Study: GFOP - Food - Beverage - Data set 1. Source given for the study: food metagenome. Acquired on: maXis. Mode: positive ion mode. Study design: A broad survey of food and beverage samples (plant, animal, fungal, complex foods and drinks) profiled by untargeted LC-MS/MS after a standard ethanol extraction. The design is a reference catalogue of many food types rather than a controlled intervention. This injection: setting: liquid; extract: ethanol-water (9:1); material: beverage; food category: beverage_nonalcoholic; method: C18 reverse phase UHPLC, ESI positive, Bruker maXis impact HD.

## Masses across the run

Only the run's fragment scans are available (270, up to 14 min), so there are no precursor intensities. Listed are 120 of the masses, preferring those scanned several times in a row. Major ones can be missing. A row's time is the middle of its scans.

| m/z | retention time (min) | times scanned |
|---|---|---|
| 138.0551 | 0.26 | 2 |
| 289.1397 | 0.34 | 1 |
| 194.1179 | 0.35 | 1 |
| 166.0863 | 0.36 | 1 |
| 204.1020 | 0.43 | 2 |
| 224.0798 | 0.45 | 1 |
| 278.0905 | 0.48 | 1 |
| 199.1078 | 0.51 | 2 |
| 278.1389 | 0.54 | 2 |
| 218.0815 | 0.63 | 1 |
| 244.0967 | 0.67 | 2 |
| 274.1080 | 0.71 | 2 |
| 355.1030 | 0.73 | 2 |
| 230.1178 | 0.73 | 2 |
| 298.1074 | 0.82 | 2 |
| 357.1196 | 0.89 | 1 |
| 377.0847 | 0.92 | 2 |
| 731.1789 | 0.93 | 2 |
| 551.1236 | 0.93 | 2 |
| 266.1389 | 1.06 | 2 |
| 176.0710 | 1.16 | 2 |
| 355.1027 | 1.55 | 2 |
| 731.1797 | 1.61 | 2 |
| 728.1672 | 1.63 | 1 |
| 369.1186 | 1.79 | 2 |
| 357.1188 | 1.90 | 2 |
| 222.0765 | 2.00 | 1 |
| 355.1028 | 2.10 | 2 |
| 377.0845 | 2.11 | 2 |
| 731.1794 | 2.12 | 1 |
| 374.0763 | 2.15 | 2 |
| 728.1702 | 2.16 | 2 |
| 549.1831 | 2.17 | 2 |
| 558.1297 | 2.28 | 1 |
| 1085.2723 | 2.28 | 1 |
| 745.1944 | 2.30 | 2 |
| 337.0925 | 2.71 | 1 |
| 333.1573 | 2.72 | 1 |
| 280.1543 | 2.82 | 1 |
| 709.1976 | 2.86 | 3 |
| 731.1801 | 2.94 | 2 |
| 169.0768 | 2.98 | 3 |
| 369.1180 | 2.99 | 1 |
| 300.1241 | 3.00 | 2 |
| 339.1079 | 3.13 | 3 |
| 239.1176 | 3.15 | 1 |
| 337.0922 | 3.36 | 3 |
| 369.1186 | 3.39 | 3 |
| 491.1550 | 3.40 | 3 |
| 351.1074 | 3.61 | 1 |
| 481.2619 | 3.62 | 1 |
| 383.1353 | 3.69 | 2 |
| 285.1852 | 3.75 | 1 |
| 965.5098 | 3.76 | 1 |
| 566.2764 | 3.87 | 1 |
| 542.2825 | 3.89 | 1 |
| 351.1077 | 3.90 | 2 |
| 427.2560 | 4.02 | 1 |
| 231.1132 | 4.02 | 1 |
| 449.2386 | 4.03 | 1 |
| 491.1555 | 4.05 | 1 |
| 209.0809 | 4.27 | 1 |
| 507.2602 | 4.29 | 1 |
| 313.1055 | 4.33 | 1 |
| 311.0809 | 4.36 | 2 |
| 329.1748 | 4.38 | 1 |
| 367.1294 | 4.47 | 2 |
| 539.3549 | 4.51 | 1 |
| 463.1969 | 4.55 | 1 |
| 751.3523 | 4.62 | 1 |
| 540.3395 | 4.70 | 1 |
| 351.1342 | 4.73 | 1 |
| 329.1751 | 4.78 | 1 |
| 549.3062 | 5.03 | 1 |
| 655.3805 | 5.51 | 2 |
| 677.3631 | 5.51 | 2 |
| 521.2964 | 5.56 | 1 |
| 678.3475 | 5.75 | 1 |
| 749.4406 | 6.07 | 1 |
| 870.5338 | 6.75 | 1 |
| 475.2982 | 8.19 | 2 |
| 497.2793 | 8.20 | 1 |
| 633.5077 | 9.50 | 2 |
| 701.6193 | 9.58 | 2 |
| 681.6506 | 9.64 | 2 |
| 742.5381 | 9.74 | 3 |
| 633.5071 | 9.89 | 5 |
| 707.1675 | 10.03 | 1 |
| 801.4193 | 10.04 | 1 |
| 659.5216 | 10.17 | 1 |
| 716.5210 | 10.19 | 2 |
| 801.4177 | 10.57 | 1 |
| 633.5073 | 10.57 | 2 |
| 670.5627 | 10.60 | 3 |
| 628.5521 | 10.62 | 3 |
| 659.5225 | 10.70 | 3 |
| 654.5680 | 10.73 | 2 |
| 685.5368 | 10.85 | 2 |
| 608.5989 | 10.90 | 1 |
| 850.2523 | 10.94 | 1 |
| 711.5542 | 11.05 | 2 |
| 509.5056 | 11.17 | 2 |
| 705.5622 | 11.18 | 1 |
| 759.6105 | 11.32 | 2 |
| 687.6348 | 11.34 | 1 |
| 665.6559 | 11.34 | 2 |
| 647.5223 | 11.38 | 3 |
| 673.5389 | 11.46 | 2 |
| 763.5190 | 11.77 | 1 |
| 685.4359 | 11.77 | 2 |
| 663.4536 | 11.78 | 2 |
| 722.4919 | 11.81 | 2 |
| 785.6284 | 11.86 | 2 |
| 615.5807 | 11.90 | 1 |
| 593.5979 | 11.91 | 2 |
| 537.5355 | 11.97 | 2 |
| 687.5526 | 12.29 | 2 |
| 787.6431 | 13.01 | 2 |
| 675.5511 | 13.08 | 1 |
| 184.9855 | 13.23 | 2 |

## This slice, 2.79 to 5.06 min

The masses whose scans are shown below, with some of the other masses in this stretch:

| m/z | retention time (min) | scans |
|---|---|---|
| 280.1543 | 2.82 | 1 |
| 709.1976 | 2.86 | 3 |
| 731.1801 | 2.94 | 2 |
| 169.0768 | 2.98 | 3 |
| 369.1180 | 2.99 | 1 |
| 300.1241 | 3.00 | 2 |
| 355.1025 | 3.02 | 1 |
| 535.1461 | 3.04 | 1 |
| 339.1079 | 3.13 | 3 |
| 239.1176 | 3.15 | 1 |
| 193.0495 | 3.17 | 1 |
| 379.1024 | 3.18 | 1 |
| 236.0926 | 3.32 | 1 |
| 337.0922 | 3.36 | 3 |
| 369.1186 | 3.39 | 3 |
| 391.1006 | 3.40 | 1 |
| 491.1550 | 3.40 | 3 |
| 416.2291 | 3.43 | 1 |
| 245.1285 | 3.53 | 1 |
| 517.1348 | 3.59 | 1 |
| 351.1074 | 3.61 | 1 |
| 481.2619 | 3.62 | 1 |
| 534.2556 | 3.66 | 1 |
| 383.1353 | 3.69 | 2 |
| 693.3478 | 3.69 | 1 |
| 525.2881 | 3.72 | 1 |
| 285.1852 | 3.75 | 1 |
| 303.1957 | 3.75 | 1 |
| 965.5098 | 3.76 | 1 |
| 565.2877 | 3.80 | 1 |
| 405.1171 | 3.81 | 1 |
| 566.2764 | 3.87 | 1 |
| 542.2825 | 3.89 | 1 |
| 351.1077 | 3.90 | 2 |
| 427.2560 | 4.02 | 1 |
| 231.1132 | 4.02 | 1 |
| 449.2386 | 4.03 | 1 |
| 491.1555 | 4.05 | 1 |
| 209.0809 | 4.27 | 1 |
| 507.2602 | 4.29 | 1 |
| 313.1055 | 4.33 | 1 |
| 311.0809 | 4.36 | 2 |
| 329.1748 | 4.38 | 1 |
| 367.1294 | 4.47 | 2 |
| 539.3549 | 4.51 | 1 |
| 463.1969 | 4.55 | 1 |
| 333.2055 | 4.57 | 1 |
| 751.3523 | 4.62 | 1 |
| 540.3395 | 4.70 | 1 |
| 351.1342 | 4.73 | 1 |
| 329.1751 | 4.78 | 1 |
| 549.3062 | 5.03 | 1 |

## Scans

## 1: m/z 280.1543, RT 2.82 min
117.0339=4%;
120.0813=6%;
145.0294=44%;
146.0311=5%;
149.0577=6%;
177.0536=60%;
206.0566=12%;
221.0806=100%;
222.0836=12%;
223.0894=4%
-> Composition C15H22NO4+; not identified further. Confidence 0.95. Class: Fatty Acyls. A better scan would help confirm this.
Annotated peaks: m/z 117.0339 C8H5O+ (C7H17NO3 lost); m/z 120.0813 C8H10N+ (C7H12O4 lost); m/z 145.0294 C9H5O2+; m/z 221.0806 C12H13O4+ (C3H9N lost)

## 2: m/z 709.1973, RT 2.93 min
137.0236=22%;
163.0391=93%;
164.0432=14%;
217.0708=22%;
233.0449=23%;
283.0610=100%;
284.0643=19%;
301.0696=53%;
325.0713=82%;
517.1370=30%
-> C32H37O18+; most likely C32H36O18 as [M+H]+. No structure assigned. Confidence 0.84.
Annotated peaks: m/z 137.0236 C7H5O3+; m/z 163.0391 C9H7O3+; m/z 217.0708 C9H13O6+; m/z 233.0449 C12H9O5+; m/z 283.0610 C16H11O5+; m/z 325.0713 C18H13O6+; m/z 517.1370 C25H25O12+ (C7H12O6 lost)

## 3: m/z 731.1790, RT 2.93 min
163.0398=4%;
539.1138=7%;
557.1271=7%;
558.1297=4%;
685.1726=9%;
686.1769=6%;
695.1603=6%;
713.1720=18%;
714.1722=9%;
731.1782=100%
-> C32H36NaO18+; most likely C32H36O18 as [M+Na]+. No structure assigned.

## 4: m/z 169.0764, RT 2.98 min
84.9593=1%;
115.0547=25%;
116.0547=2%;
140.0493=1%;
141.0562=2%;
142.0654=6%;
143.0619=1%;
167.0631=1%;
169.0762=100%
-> [M+H]+ of C11H8N2; best candidate, uncertain: Norharman, c1ccc2c(c1)[nH]c1cnccc12. Confidence 0.58. Class: Indoles and derivatives.
Annotated peaks: m/z 115.0547 C9H7+ (C2H2N2 lost); m/z 140.0493 C10H6N+ (CH3N lost); m/z 142.0654 C10H8N+ (HCN lost); m/z 169.0762 precursor
Chance of each structure for C11H8N2 [M+H]+: Norharman, c1ccc2c(c1)[nH]c1cnccc12 0.58; 5-Carboline, c1ccc2c(c1)[nH]c1ccncc12 0.05; not listed 0.37

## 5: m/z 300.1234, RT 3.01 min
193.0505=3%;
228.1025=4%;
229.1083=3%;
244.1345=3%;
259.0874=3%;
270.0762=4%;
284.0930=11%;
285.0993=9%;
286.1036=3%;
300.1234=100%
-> C17H18NO4+; most likely C17H17NO4 as [M+H]+. No structure assigned. Confidence 0.94.
Annotated peaks: m/z 193.0505 C10H9O4+ (C7H9N lost); m/z 228.1025 C14H14NO2+ (C3H4O2 lost); m/z 244.1345 C15H18NO2+ (C2O2 lost); m/z 270.0762 C15H12NO4+ (C2H6 lost); m/z 284.0930 C16H14NO4+ (CH4 lost); m/z 285.0993 C16H15NO4+•; m/z 300.1234 precursor
Chance of each structure for C17H17NO4 [M+H]+: Cc1c(-c2cc3cc(N(C)C)ccc3o2)oc(=O)c(C)c1O 0.29; Cereolactam, Cc1cc(O)c2c3c(c(O)c4c(c13)OC(C)C4(C)C)NC2=O 0.07; CCNc1ccc2oc(-c3oc(=O)c(C)c(O)c3C)cc2c1 0.03; not listed 0.61

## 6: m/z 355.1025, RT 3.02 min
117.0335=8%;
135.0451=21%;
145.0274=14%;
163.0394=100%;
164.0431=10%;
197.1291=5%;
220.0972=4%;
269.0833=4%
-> C16H18O9, seen as [M+H]+. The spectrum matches Chlorogenic Acid, O=C(C=Cc1ccc(O)c(O)c1)OC1CC(O)(C(=O)O)CC(O)C1O (MSI level 2). The spectrum does not separate it from Cryptochlorogenic acid (O=C(C=Cc1ccc(O)c(O)c1)OC1C(O)CC(O)(C(=O)O)CC1O). (Organooxygen compounds).
Annotated peaks: m/z 117.0335 C8H5O+; m/z 135.0451 C8H7O2+; m/z 163.0394 C9H7O3+ (C7H12O6 lost)

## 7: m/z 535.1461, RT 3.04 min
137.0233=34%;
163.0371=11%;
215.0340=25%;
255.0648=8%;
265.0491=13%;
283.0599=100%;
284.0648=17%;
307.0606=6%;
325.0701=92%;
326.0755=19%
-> Best ion formula, uncertain: C25H27O13+. Confidence 0.73.
Annotated peaks: m/z 137.0233 C7H5O3+; m/z 215.0340 C12H7O4+; m/z 283.0599 C16H11O5+; m/z 307.0606 C18H11O5+

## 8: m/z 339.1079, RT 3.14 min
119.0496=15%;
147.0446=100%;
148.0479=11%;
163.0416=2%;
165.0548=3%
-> Tentatively 4-P-Coumaroylquinic acid, O=C(C=Cc1ccc(O)cc1)OC1C(O)CC(O)(C(=O)O)CC1O or a related isomer (C16H18O8, [M+H]+). Confidence 0.58.
Annotated peaks: m/z 119.0496 C8H7O+; m/z 147.0446 C9H7O2+ (C7H12O6 lost)

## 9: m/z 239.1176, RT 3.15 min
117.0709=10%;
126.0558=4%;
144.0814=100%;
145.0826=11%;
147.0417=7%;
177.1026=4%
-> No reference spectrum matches. Formula candidates: C15H15N2O+ 0.19. By mass alone: 144.0814 C10H10N+.

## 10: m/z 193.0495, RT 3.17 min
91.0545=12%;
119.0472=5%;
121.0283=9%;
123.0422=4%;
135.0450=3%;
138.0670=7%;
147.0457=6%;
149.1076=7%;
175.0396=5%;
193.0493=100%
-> Best ion formula, uncertain: C10H9O4+.

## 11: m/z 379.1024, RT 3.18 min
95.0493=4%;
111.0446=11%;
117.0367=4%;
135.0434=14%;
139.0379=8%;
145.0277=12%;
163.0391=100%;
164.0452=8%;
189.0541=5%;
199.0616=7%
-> Composition C18H19O9+; not identified further. A better scan would help confirm this. Confidence 0.97.
Annotated peaks: m/z 111.0446 C6H7O2+; m/z 163.0391 C9H7O3+; m/z 199.0616 C9H11O5+ (C9H8O4 lost)
Chance of each structure for C18H20O10 [M+H-H2O]+: CC(=O)OC1C(O)CC(O)(C(=O)O)CC1OC(=O)C=Cc1ccc(O)c(O)c1 0.12; CC(=O)OC1CC(O)(C(=O)O)CC(OC(=O)C=Cc2ccc(O)c(O)c2)C1O 0.10; not listed 0.78

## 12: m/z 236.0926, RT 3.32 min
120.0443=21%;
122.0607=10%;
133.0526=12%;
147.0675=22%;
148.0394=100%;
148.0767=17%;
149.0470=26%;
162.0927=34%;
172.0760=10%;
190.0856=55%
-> C12H14NO4+; most likely C12H13NO4 as [M+H]+. No structure assigned. Confidence 0.98.
Annotated peaks: m/z 120.0443 C7H6NO+ (C5H8O3 lost); m/z 122.0607 C7H8NO+ (C5H6O3 lost); m/z 133.0526 C8H7NO+•; m/z 147.0675 C9H9NO+•; m/z 148.0394 C8H6NO2+ (C4H8O2 lost); m/z 148.0767 C9H10NO+ (C3H4O3 lost); m/z 149.0470 C8H7NO2+•; m/z 162.0927 C10H12NO+ (C2H2O3 lost); m/z 172.0760 C11H10NO+ (CH2O2 + H2O lost)

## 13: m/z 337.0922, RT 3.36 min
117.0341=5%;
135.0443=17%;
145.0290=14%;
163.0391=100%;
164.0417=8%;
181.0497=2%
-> C16H17O8+; most likely C16H16O8 as [M+H]+. No structure assigned. Confidence 0.81. Class: Cinnamic acids and derivatives.
Annotated peaks: m/z 117.0341 C8H5O+; m/z 135.0443 C8H7O2+; m/z 145.0290 C9H5O2+ (C7H12O6 lost); m/z 163.0391 C9H7O3+ (C7H10O5 lost)
Chance of each structure for C16H16O8 [M+H]+: Dactylifric acid, O=C(C=Cc1ccc(O)c(O)c1)OC1C=C(C(=O)O)CC(O)C1O 0.14; 3-Caffeoylquinic acid lactone, O=C(C=Cc1ccc(O)c(O)c1)OC1CC2(O)CC(OC2=O)C1O 0.09; 4-o-caffeoylshikimic acid, O=C(C=Cc1ccc(O)c(O)c1)OC1C(O)C=C(C(=O)O)CC1O 0.07; O=C(C=Cc1ccc(O)c(O)c1)OC12CC(O)C(O)C(C1)OC2=O 0.05; not listed 0.65

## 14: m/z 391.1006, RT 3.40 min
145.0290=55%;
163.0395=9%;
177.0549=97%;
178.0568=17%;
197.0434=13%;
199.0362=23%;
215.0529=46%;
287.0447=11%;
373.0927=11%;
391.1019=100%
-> [M+Na]+ of C17H20O9; best candidate, uncertain: 3-O-Feruloylquinic acid, COc1cc(C=CC(=O)OC2CC(O)(C(=O)O)CC(O)C2O)ccc1O. Confidence 0.70. Class: Organooxygen compounds.
Annotated peaks: m/z 145.0290 C9H5O2+; m/z 163.0395 C9H7O3+; m/z 177.0549 C10H9O3+; m/z 197.0434 C7H10NaO5+ (C10H10O4 lost); m/z 199.0362 C10H8NaO3+ (C7H12O6 lost); m/z 215.0529 C7H12NaO6+ (C10H8O3 lost); m/z 391.1019 precursor
Chance of each structure for C17H20O9 [M+Na]+: 3-O-Feruloylquinic acid, COc1cc(C=CC(=O)OC2CC(O)(C(=O)O)CC(O)C2O)ccc1O 0.70; 4-Feruloylquinic acid, COc1cc(C=CC(=O)OC2C(O)CC(O)(C(=O)O)CC2O)ccc1O 0.09; not listed 0.21

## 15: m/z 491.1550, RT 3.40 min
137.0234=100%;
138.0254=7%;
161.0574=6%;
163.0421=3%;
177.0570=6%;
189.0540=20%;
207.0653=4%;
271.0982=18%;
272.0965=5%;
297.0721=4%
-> C22H28NaO11+; most likely C22H28O11 as [M+Na]+. No structure assigned. A better scan would help confirm this. Confidence 0.71.
Annotated peaks: m/z 137.0234 C7H5O3+; m/z 161.0574 C8H10NaO2+; m/z 207.0653 C11H11O4+; m/z 271.0982 C16H15O4+
Chance of each structure for C22H28O11 [M+Na]+: COc1cc(C(=O)C(CO)Oc2c(OC)cc(C(O)C(O)CO)cc2OC)cc(OC)c1O (in silico) 0.12; not listed 0.88

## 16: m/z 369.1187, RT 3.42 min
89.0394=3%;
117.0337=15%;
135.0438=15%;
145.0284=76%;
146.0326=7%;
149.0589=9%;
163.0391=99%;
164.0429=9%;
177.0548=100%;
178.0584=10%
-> Appears at about the same time as scan 14, and the two masses fit one molecule, C17H20O9, as [M+Na]+ there and [M+H]+ here. [M+H]+ of C17H20O9: 3-O-Feruloylquinic acid, COc1cc(C=CC(=O)OC2CC(O)(C(=O)O)CC(O)C2O)ccc1O, or an isomer much like it. Confidence 0.97. Class: Organooxygen compounds.
Annotated peaks: m/z 117.0337 C8H5O+; m/z 135.0438 C8H7O2+; m/z 145.0284 C9H5O2+; m/z 163.0391 C9H7O3+; m/z 177.0548 C10H9O3+ (C7H12O6 lost)
Chance of each structure for C17H20O9 [M+H]+: 3-O-Feruloylquinic acid, COc1cc(C=CC(=O)OC2CC(O)(C(=O)O)CC(O)C2O)ccc1O 0.37; COc1ccc(C=CC(=O)OC2CC(O)(C(=O)O)CC(O)C2O)cc1O 0.08; 4-Feruloylquinic acid, COc1cc(C=CC(=O)OC2C(O)CC(O)(C(=O)O)CC2O)ccc1O 0.04; not listed 0.51

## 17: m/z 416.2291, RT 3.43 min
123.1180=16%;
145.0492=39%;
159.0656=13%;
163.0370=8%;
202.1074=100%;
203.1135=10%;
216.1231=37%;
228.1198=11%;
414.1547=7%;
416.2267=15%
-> C20H34NO8+; most likely C20H33NO8 as [M+H]+. No structure assigned. A better scan would help confirm this. Confidence 0.88.
Annotated peaks: m/z 123.1180 C9H15+; m/z 145.0492 C6H9O4+; m/z 159.0656 C7H11O4+; m/z 202.1074 C9H16NO4+; m/z 216.1231 C10H18NO4+; m/z 416.2267 precursor

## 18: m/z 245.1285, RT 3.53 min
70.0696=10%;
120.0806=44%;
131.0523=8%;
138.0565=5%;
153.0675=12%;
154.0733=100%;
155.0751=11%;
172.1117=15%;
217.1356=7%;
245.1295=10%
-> Tentatively cyclo(L-Phe-D-Pro), O=C1NC(Cc2ccccc2)C(=O)N2CCCC12 or a related isomer (C14H16N2O2, [M+H]+). A better scan would help confirm this. Confidence 0.52.
Annotated peaks: m/z 120.0806 C8H10N+ (C6H7NO2 lost); m/z 154.0733 C7H10N2O2+•; m/z 172.1117 C12H14N+ (C2H3NO2 lost); m/z 245.1295 precursor

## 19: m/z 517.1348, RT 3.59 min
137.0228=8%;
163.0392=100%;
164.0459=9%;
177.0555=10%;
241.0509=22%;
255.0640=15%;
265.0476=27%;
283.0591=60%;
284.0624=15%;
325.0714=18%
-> Best ion formula, uncertain: C25H25O12+. This ion alone may not settle the call. Confidence 0.58.
Annotated peaks: m/z 137.0228 C7H5O3+; m/z 163.0392 C9H7O3+; m/z 177.0555 C10H9O3+; m/z 241.0509 C14H9O4+; m/z 325.0714 C18H13O6+ (C7H12O6 lost)

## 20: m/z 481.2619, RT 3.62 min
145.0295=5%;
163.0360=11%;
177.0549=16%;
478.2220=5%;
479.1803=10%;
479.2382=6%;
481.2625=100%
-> Composition C20H42NaO11+; not identified further. This ion alone may not settle the call.

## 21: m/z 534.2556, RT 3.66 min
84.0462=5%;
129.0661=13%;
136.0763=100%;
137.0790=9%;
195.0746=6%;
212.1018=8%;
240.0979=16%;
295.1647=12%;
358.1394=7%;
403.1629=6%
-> C25H36N5O8+; most likely C25H35N5O8 as [M+H]+. No structure assigned. Confidence 0.93. Class: Polypeptides.
Annotated peaks: m/z 129.0661 C5H9N2O2+; m/z 136.0763 C8H10NO+; m/z 240.0979 C10H14N3O4+; m/z 295.1647 C13H21N5O3+•; m/z 358.1394 C18H20N3O5+ (C7H16N2O3 lost); m/z 403.1629 C19H23N4O6+ (C6H13NO2 lost)
Chance of each structure for C25H35N5O8 [M+H]+: CC(C)CC(NC(=O)C(Cc1ccc(O)cc1)NC(=O)C(CCC(N)=O)NC(=O)C1CCC(=O)N1)C(=O)O (in silico) 0.08; CCC(C)C(NC(=O)C(Cc1ccc(O)cc1)NC(=O)C(CCC(N)=O)NC(=O)C1CCC(=O)N1)C(=O)O (in silico) 0.04; not listed 0.88

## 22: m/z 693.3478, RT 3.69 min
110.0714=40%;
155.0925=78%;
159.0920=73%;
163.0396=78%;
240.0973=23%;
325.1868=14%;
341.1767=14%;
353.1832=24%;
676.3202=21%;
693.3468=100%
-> C33H45N10O7+; most likely C33H44N10O7 as [M+H]+. No structure assigned. Confidence 0.96. Class: Polypeptides.
Annotated peaks: m/z 110.0714 C5H8N3+; m/z 155.0925 C6H11N4O+; m/z 159.0920 C10H11N2+; m/z 163.0396 C9H7O3+; m/z 240.0973 C8H12N6O3+•; m/z 676.3202 C33H42N9O7+ (NH3 lost); m/z 693.3468 precursor

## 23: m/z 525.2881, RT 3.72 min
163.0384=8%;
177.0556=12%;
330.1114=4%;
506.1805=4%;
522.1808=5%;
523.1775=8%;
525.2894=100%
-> Composition C22H46NaO12+; not identified further. This ion alone may not settle the call.

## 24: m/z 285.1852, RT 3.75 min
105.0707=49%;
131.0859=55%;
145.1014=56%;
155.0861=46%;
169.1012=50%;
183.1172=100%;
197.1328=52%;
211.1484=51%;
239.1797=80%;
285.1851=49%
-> Composition C19H25O2+; not identified further. Confidence 0.99.
Annotated peaks: m/z 105.0707 C8H9+ (C11H16O2 lost); m/z 131.0859 C10H11+ (C9H14O2 lost); m/z 145.1014 C11H13+ (C8H12O2 lost); m/z 155.0861 C12H11+ (C7H14O2 lost); m/z 169.1012 C13H13+ (C6H12O2 lost); m/z 183.1172 C14H15+ (C5H10O2 lost); m/z 197.1328 C15H17+ (C4H8O2 lost); m/z 211.1484 C16H19+ (C3H6O2 lost); m/z 239.1797 C18H23+ (CH2O2 lost); m/z 285.1851 precursor

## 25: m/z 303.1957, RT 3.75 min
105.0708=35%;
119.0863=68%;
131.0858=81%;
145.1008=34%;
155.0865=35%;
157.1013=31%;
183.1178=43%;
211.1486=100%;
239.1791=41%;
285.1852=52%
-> Composition C19H27O3+; not identified further. Confidence 1.00.
Annotated peaks: m/z 105.0708 C8H9+ (C11H18O3 lost); m/z 119.0863 C9H11+ (C10H16O3 lost); m/z 131.0858 C10H11+ (C9H16O3 lost); m/z 145.1008 C11H13+ (C8H14O3 lost); m/z 155.0865 C12H11+ (C7H16O3 lost); m/z 157.1013 C12H13+ (C7H14O3 lost); m/z 183.1178 C14H15+ (C5H12O3 lost); m/z 211.1486 C16H19+ (C3H8O3 lost); m/z 239.1791 C18H23+ (CH2O2 + H2O lost); m/z 285.1852 C19H25O2+ (H2O lost)

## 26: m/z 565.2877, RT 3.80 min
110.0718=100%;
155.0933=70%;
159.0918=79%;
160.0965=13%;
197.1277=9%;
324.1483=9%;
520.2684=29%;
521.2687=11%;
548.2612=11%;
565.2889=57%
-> C28H37N8O5+; most likely C28H36N8O5 as [M+H]+. No structure assigned. Confidence 1.00. Class: Polypeptides.
Annotated peaks: m/z 110.0718 C5H8N3+; m/z 155.0933 C6H11N4O+; m/z 159.0918 C10H11N2+; m/z 520.2684 C27H34N7O4+ (CH3NO lost); m/z 548.2612 C28H34N7O5+ (NH3 lost); m/z 565.2889 precursor
Chance of each structure for C28H36N8O5 [M+H]+: CC(C)CC(NC(=O)C1CCC(=O)N1)C(=O)NC(Cc1c[nH]c2ccccc12)C(=O)NC(Cc1cnc[nH]1)C(N)=O (in silico) 0.12; CCC(C)C(NC(=O)C1CCC(=O)N1)C(=O)NC(Cc1c[nH]c2ccccc12)C(=O)NC(Cc1cnc[nH]1)C(N)=O (in silico) 0.06; not listed 0.82

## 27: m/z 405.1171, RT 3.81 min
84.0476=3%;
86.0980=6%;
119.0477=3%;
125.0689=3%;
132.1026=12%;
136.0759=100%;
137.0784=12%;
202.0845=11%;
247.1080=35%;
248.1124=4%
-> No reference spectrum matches. Formula candidates: C19H18N4NaO5+ 0.08. By mass alone: 136.0759 C8H10NO+, 132.1026 C6H14NO2+. Commonly read as 136.0759 (tyrosine immonium), though other structures fit.

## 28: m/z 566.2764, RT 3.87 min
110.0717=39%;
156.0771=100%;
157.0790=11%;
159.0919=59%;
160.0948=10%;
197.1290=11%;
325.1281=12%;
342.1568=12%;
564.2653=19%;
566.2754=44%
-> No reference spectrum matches. No confident formula. By mass alone: 159.0919 C10H11N2+, 156.0771 C6H10N3O2+, 110.0717 C5H8N3+. Commonly read as 159.0919 (tryptophan immonium), 110.0717 (histidine immonium), though other structures fit.

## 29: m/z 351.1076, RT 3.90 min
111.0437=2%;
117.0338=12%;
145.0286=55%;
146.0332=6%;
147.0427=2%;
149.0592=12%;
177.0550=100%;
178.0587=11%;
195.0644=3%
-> Composition C17H19O8+; not identified further. Confidence 1.00. Class: Cinnamic acids and derivatives.
Annotated peaks: m/z 117.0338 C8H5O+; m/z 145.0286 C9H5O2+; m/z 149.0592 C9H9O2+; m/z 177.0550 C10H9O3+ (C7H10O5 lost)

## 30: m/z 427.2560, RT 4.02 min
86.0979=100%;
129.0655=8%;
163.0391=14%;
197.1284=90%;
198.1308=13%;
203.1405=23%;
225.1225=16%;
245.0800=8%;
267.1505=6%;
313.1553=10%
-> C20H35N4O6+; most likely C20H34N4O6 as [M+H]+. No structure assigned. Confidence 0.82. Class: Polypeptides.
Annotated peaks: m/z 129.0655 C5H9N2O2+; m/z 163.0391 C9H7O3+; m/z 197.1284 C10H17N2O2+; m/z 203.1405 C9H19N2O3+; m/z 267.1505 C17H19N2O+; m/z 313.1553 C18H21N2O3+
Chance of each structure for C20H34N4O6 [M+H]+: CC(C)CC(NC(=O)C(CC(C)C)NC(=O)C1CCC(=O)N1)C(=O)NC(C)C(=O)O (in silico) 0.07; CCC(C)C(NC(=O)C1CCC(=O)N1)C(=O)NC(C(=O)NC(C)C(=O)O)C(C)CC (in silico) 0.05; CCC(C)C(NC(=O)C1CCC(=O)N1)C(=O)NC(CC(C)C)C(=O)NC(C)C(=O)O (in silico) 0.03; not listed 0.85

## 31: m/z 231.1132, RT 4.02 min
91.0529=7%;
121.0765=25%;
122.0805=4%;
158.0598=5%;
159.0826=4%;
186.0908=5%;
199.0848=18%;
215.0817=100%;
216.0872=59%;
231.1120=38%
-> C13H15N2O2+; most likely C13H14N2O2 as [M+H]+. No structure assigned. A better scan would help confirm this. Confidence 0.75.
Annotated peaks: m/z 121.0765 C7H9N2+ (C6H6O2 lost); m/z 158.0598 C10H8NO+ (C3H7NO lost); m/z 215.0817 C12H11N2O2+ (CH4 lost); m/z 231.1120 precursor
Chance of each structure: CC1=NC(=Cc2ccc(N(C)C)cc2)C(=O)O1 as [M+H]+ 0.12; [4-(2,5-dioxopyrrol-1-yl)phenyl]-trimethylazanium, C[N+](C)(C)c1ccc(N2C(=O)C=CC2=O)cc1 as [M]+ 0.11; not listed 0.77

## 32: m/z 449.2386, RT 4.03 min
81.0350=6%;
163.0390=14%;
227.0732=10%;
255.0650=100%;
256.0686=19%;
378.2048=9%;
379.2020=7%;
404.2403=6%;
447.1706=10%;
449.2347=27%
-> Elutes with scan 30, and together they fit one molecule, C20H34N4O6, as [M+H]+ there and [M+Na]+ here. The ion is then C20H34N4NaO6+.

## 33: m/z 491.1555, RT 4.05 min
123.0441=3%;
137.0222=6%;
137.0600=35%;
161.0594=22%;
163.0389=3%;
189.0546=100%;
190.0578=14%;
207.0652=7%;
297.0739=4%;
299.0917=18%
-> Best ion formula, uncertain: C24H27O11+. Confidence 0.58.
Annotated peaks: m/z 137.0600 C8H9O2+; m/z 161.0594 C10H9O2+; m/z 189.0546 C11H9O3+; m/z 207.0652 C11H11O4+; m/z 299.0917 C17H15O5+ (C7H12O6 lost)

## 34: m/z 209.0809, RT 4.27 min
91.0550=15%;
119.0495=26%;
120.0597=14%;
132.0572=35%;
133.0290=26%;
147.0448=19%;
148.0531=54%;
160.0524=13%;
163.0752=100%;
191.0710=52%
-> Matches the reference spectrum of 3,4-Dimethoxycinnamic acid. Formula C11H12O4, ion [M+H]+, structure COc1ccc(C=CC(=O)O)cc1OC. Belongs to Phenylpropanoids and polyketides > Cinnamic acids and derivatives.
Annotated peaks: m/z 91.0550 C7H7+ benzyl/tropylium; m/z 119.0495 C8H7O+ (C3H6O3 lost); m/z 132.0572 C9H8O+•; m/z 133.0290 C8H5O2+ (C3H8O2 lost); m/z 147.0448 C9H7O2+ coumaroyl acylium; m/z 148.0531 C9H8O2+•; m/z 160.0524 C10H8O2+•; m/z 163.0752 C10H11O2+ (CH2O2 lost); m/z 191.0710 C11H11O3+ (H2O lost)

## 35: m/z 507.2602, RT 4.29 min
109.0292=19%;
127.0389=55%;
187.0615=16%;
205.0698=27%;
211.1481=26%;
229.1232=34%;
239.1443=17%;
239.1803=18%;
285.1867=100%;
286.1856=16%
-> C27H39O9+; most likely C27H38O9 as [M+H]+. No structure assigned. Confidence 0.71.
Annotated peaks: m/z 109.0292 C6H5O2+; m/z 127.0389 C6H7O3+; m/z 187.0615 C8H11O5+; m/z 211.1481 C16H19+; m/z 229.1232 C15H17O2+; m/z 239.1443 C17H19O+; m/z 239.1803 C18H23+; m/z 285.1867 C19H25O2+

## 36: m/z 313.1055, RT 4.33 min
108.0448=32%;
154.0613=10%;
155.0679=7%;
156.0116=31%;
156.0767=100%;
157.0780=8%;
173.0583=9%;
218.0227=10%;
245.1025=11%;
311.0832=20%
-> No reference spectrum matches. No confident formula. By mass alone: 156.0767 C6H10N3O2+, 154.0613 C6H8N3O2+, 108.0448 C6H6NO+.

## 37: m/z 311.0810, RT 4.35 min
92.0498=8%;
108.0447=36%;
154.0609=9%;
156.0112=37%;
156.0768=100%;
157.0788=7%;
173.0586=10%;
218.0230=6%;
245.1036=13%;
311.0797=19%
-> Likely Sulfadimethoxine, COc1cc(NS(=O)(=O)c2ccc(N)cc2)nc(OC)n1 (C12H14N4O4S, [M+H]+). Confidence 0.79. Class: Benzene and substituted derivatives.
Annotated peaks: m/z 92.0498 C6H6N+; m/z 108.0447 C6H6NO+; m/z 154.0609 C6H8N3O2+ (C6H7NO2S lost); m/z 156.0112 C6H6NO2S+ (C6H9N3O2 lost); m/z 156.0768 C6H10N3O2+ (C6H5NO2S lost); m/z 218.0230 C6H8N3O4S+ (C6H7N lost); m/z 245.1036 C12H13N4O2+ (H2O2S lost); m/z 311.0797 precursor
Chance of each structure for C12H14N4O4S [M+H]+: Sulfadimethoxine, COc1cc(NS(=O)(=O)c2ccc(N)cc2)nc(OC)n1 0.79; sulphamoprine, COc1cc(OC)nc(NS(=O)(=O)c2ccc(N)cc2)n1 0.09; Sulfadoxine, COc1ncnc(NS(=O)(=O)c2ccc(N)cc2)c1OC 0.05; not listed 0.07

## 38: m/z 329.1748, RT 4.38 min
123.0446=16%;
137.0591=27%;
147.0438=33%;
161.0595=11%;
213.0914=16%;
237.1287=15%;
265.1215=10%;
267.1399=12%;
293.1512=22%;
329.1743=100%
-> C20H25O4+; most likely C20H24O4 as [M+H]+. No structure assigned.

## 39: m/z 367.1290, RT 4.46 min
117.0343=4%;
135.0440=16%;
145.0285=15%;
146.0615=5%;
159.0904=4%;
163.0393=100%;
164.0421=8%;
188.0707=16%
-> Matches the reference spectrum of N-Caffeoyltryptophan. Formula C20H18N2O5, ion [M+H]+, structure O=C(C=Cc1ccc(O)c(O)c1)NC(Cc1c[nH]c2ccccc12)C(=O)O. Compound class: Organic acids and derivatives > Carboxylic acids and derivatives.
Annotated peaks: m/z 117.0343 C8H5O+; m/z 135.0440 C8H7O2+; m/z 145.0285 C9H5O2+; m/z 163.0393 C9H7O3+ caffeoyl acylium; m/z 188.0707 C11H10NO2+ (C9H9NO3 lost)

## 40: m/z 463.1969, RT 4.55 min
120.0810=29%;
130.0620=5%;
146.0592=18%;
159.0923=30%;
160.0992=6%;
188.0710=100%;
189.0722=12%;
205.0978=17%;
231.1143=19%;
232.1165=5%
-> C25H27N4O5+; most likely C25H26N4O5 as [M+H]+. No structure assigned. Confidence 0.90. Class: Carboxylic acids and derivatives.
Annotated peaks: m/z 120.0810 C8H10N+; m/z 130.0620 C4H8N3O2+; m/z 146.0592 C7H6N4+•; m/z 159.0923 C10H11N2+; m/z 188.0710 C11H10NO2+; m/z 205.0978 C11H13N2O2+; m/z 231.1143 C13H15N2O2+
Chance of each structure for C25H26N4O5 [M+H]+: O=C1CCC(C(=O)NC(Cc2ccccc2)C(=O)NC(Cc2c[nH]c3ccccc23)C(=O)O)N1 (in silico) 0.18; O=C(CCC1NC(=O)C(Cc2ccccc2)NC1=O)NC(Cc1c[nH]c2ccccc12)C(=O)O 0.10; not listed 0.72

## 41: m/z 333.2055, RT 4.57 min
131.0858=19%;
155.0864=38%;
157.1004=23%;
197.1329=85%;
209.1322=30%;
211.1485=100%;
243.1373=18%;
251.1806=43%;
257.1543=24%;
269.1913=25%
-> C20H29O4+; most likely C20H28O4 as [M+H]+. No structure assigned. Confidence 0.79.
Annotated peaks: m/z 131.0858 C10H11+; m/z 155.0864 C12H11+ (C8H18O4 lost); m/z 197.1329 C15H17+ (C5H12O4 lost); m/z 211.1485 C16H19+ (C4H10O4 lost); m/z 251.1806 C19H23+; m/z 257.1543 C17H21O2+ (C3H8O2 lost); m/z 269.1913 C19H25O+ (CH2O2 + H2O lost)
Chance of each structure for C20H28O4 [M+H]+: CC(C)(O)c1ccc2c(c1)C(O)CC1C(C)(C(=O)O)CCCC21C 0.15; CC12CCC3C(C(C(=O)O)C=C4CC(O)CCC43C)C1CCC2=O 0.04; not listed 0.81

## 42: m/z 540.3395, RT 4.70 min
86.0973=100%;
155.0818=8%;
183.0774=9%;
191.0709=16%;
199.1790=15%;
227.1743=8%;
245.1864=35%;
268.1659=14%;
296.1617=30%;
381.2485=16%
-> C26H46N5O7+; most likely C26H45N5O7 as [M+H]+. No structure assigned. Confidence 0.89. Class: Polypeptides.
Annotated peaks: m/z 86.0973 C5H12N+; m/z 155.0818 C7H11N2O2+; m/z 183.0774 C8H11N2O3+; m/z 191.0709 C11H11O3+; m/z 245.1864 C12H25N2O3+; m/z 268.1659 C13H22N3O3+; m/z 296.1617 C14H22N3O4+

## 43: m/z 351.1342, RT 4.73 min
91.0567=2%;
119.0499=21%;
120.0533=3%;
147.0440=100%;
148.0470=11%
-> Tentatively O=C(C=Cc1ccc(O)cc1)NC(Cc1c[nH]c2ccccc12)C(=O)O or a related isomer (C20H18N2O4, [M+H]+). Confidence 0.51.
Annotated peaks: m/z 119.0499 C8H7O+; m/z 147.0440 C9H7O2+
Chance of each structure for C20H18N2O4 [M+H]+: O=C(C=Cc1ccc(O)cc1)NC(Cc1c[nH]c2ccccc12)C(=O)O 0.35; NC(Cc1c[nH]c2ccccc12)C(=O)OC(=O)C=Cc1ccc(O)cc1 0.05; not listed 0.60

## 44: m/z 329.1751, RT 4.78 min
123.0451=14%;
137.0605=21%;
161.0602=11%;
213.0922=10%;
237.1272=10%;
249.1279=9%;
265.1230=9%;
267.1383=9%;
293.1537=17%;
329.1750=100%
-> C20H25O4+; most likely C20H24O4 as [M+H]+. No structure assigned. Confidence 0.84.
Annotated peaks: m/z 123.0451 C7H7O2+; m/z 137.0605 C8H9O2+ (C12H16O2 lost); m/z 161.0602 C10H9O2+ (C10H16O2 lost); m/z 213.0922 C14H13O2+ (C6H12O2 lost); m/z 237.1272 C17H17O+ (C3H8O3 lost); m/z 249.1279 C18H17O+; m/z 265.1230 C18H17O2+; m/z 267.1383 C18H19O2+ (C2H6O2 lost); m/z 293.1537 C20H21O2+ (2 H2O lost); m/z 329.1750 precursor

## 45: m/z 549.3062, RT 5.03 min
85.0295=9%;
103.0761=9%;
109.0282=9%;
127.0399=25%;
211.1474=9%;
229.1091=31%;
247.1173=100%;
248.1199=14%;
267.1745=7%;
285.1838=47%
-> Composition C30H45O9+; not identified further. Confidence 0.98. Class: Prenol lipids.
Annotated peaks: m/z 85.0295 C4H5O2+; m/z 103.0761 C5H11O2+; m/z 109.0282 C6H5O2+; m/z 127.0399 C6H7O3+; m/z 247.1173 C11H19O6+; m/z 267.1745 C19H23O+
Chance of each structure for C30H46O10 [M+H-H2O]+: C=C1C2CCC3C4(C)CC(OC5OC(CO)C(O)C(O)C5OC(=O)CC(C)C)CC(C(=O)O)C4CCC3(C2)C1O 0.08; C=C1C2CCC3C4(C)CC(OC5OC(COC(=O)CC(C)C)C(O)C(O)C5O)CC(C(=O)O)C4CCC3(C2)C1O 0.06; not listed 0.86

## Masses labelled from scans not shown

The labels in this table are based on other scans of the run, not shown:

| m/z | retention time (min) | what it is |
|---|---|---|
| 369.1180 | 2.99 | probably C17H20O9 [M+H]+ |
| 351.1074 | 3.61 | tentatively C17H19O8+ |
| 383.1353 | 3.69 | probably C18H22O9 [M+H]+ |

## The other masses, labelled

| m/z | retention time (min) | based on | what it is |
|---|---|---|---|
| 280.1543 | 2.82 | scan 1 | probably C15H22NO4+ |
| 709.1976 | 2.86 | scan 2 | probably C32H36O18 [M+H]+ |
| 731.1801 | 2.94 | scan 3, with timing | probably [2M+Na]+ of the molecule that gives 355.1025 (putatively Chlorogenic Acid or an isomer) |
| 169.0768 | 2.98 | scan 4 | tentatively Norharman, C11H8N2 [M+H]+ |
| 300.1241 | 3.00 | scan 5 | probably C17H17NO4 [M+H]+ |
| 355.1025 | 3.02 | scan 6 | putatively Chlorogenic Acid or an isomer, C16H18O9 [M+H]+ |
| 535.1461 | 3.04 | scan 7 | tentatively C25H27O13+ |
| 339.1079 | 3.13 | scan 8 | tentatively 4-P-Coumaroylquinic acid or an isomer, C16H18O8 [M+H]+ |
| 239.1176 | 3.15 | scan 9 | unknown |
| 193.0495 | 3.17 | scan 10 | tentatively C10H9O4+ |
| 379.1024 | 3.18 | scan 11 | probably C18H19O9+ |
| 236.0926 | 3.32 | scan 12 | probably C12H13NO4 [M+H]+ |
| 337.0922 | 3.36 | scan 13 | probably C16H16O8 [M+H]+ |
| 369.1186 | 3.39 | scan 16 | 3-O-Feruloylquinic acid or an isomer, C17H20O9 [M+H]+ |
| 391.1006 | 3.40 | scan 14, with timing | probably [M+Na]+ of the molecule that gives 369.1186 (3-O-Feruloylquinic acid or an isomer) |
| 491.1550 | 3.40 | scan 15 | probably C22H28O11 [M+Na]+ |
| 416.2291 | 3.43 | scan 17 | probably C20H33NO8 [M+H]+ |
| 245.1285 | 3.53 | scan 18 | tentatively cyclo(L-Phe-D-Pro) or an isomer, C14H16N2O2 [M+H]+ |
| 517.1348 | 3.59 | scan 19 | tentatively C25H25O12+ |
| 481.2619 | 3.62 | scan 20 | probably C20H42NaO11+ |
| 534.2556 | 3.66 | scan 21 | probably C25H35N5O8 [M+H]+ |
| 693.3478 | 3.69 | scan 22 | probably C33H44N10O7 [M+H]+ |
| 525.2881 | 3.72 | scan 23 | probably C22H46NaO12+ |
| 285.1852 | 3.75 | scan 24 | C19H25O2+ |
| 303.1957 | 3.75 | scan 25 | C19H27O3+ |
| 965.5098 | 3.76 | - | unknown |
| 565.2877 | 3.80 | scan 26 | probably C28H36N8O5 [M+H]+ |
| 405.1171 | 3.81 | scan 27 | unknown |
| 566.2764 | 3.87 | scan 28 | unknown |
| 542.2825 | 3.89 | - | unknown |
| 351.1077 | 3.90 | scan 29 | C17H19O8+ |
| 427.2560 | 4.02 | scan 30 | probably C20H34N4O6 [M+H]+ |
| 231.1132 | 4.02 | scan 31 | probably C13H14N2O2 [M+H]+ |
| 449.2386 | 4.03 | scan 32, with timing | probably [M+Na]+ of the molecule that gives 427.2560 (C20H34N4O6) |
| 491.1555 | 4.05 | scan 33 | tentatively C24H27O11+ |
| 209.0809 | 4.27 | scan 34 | putatively 3,4-Dimethoxycinnamic acid, C11H12O4 [M+H]+ |
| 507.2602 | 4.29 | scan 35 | probably C27H38O9 [M+H]+ |
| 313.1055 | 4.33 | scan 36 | unknown |
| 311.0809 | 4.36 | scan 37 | likely Sulfadimethoxine, C12H14N4O4S [M+H]+, often an added standard |
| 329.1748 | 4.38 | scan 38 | probably C20H24O4 [M+H]+ |
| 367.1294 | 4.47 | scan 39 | putatively N-Caffeoyltryptophan, C20H18N2O5 [M+H]+ |
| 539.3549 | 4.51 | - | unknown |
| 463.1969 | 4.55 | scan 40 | probably C25H26N4O5 [M+H]+ |
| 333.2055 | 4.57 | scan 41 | probably C20H28O4 [M+H]+ |
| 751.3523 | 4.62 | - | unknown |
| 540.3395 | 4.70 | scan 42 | probably C26H45N5O7 [M+H]+ |
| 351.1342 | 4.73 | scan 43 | tentatively O=C(C=Cc1ccc(O)cc1)NC(Cc1c[nH]c2ccccc12)C(=O)O or an isomer, C20H18N2O4 [M+H]+ |
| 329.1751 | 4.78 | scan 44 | probably C20H24O4 [M+H]+ |
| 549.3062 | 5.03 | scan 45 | C30H45O9+ |

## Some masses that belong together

- At 3.02 min, 2 masses probably come from one molecule, putatively Chlorogenic Acid or an isomer (C16H18O9): 355.1025 [M+H]+ and 731.1801 [2M+Na]+.
- At 3.39 min, 2 masses probably come from one molecule, 3-O-Feruloylquinic acid or an isomer (C17H20O9): 369.1186 [M+H]+ and 391.1006 [M+Na]+.
- At 4.02 min, 2 masses probably come from one molecule, C20H34N4O6: 427.2560 [M+H]+ and 449.2386 [M+Na]+.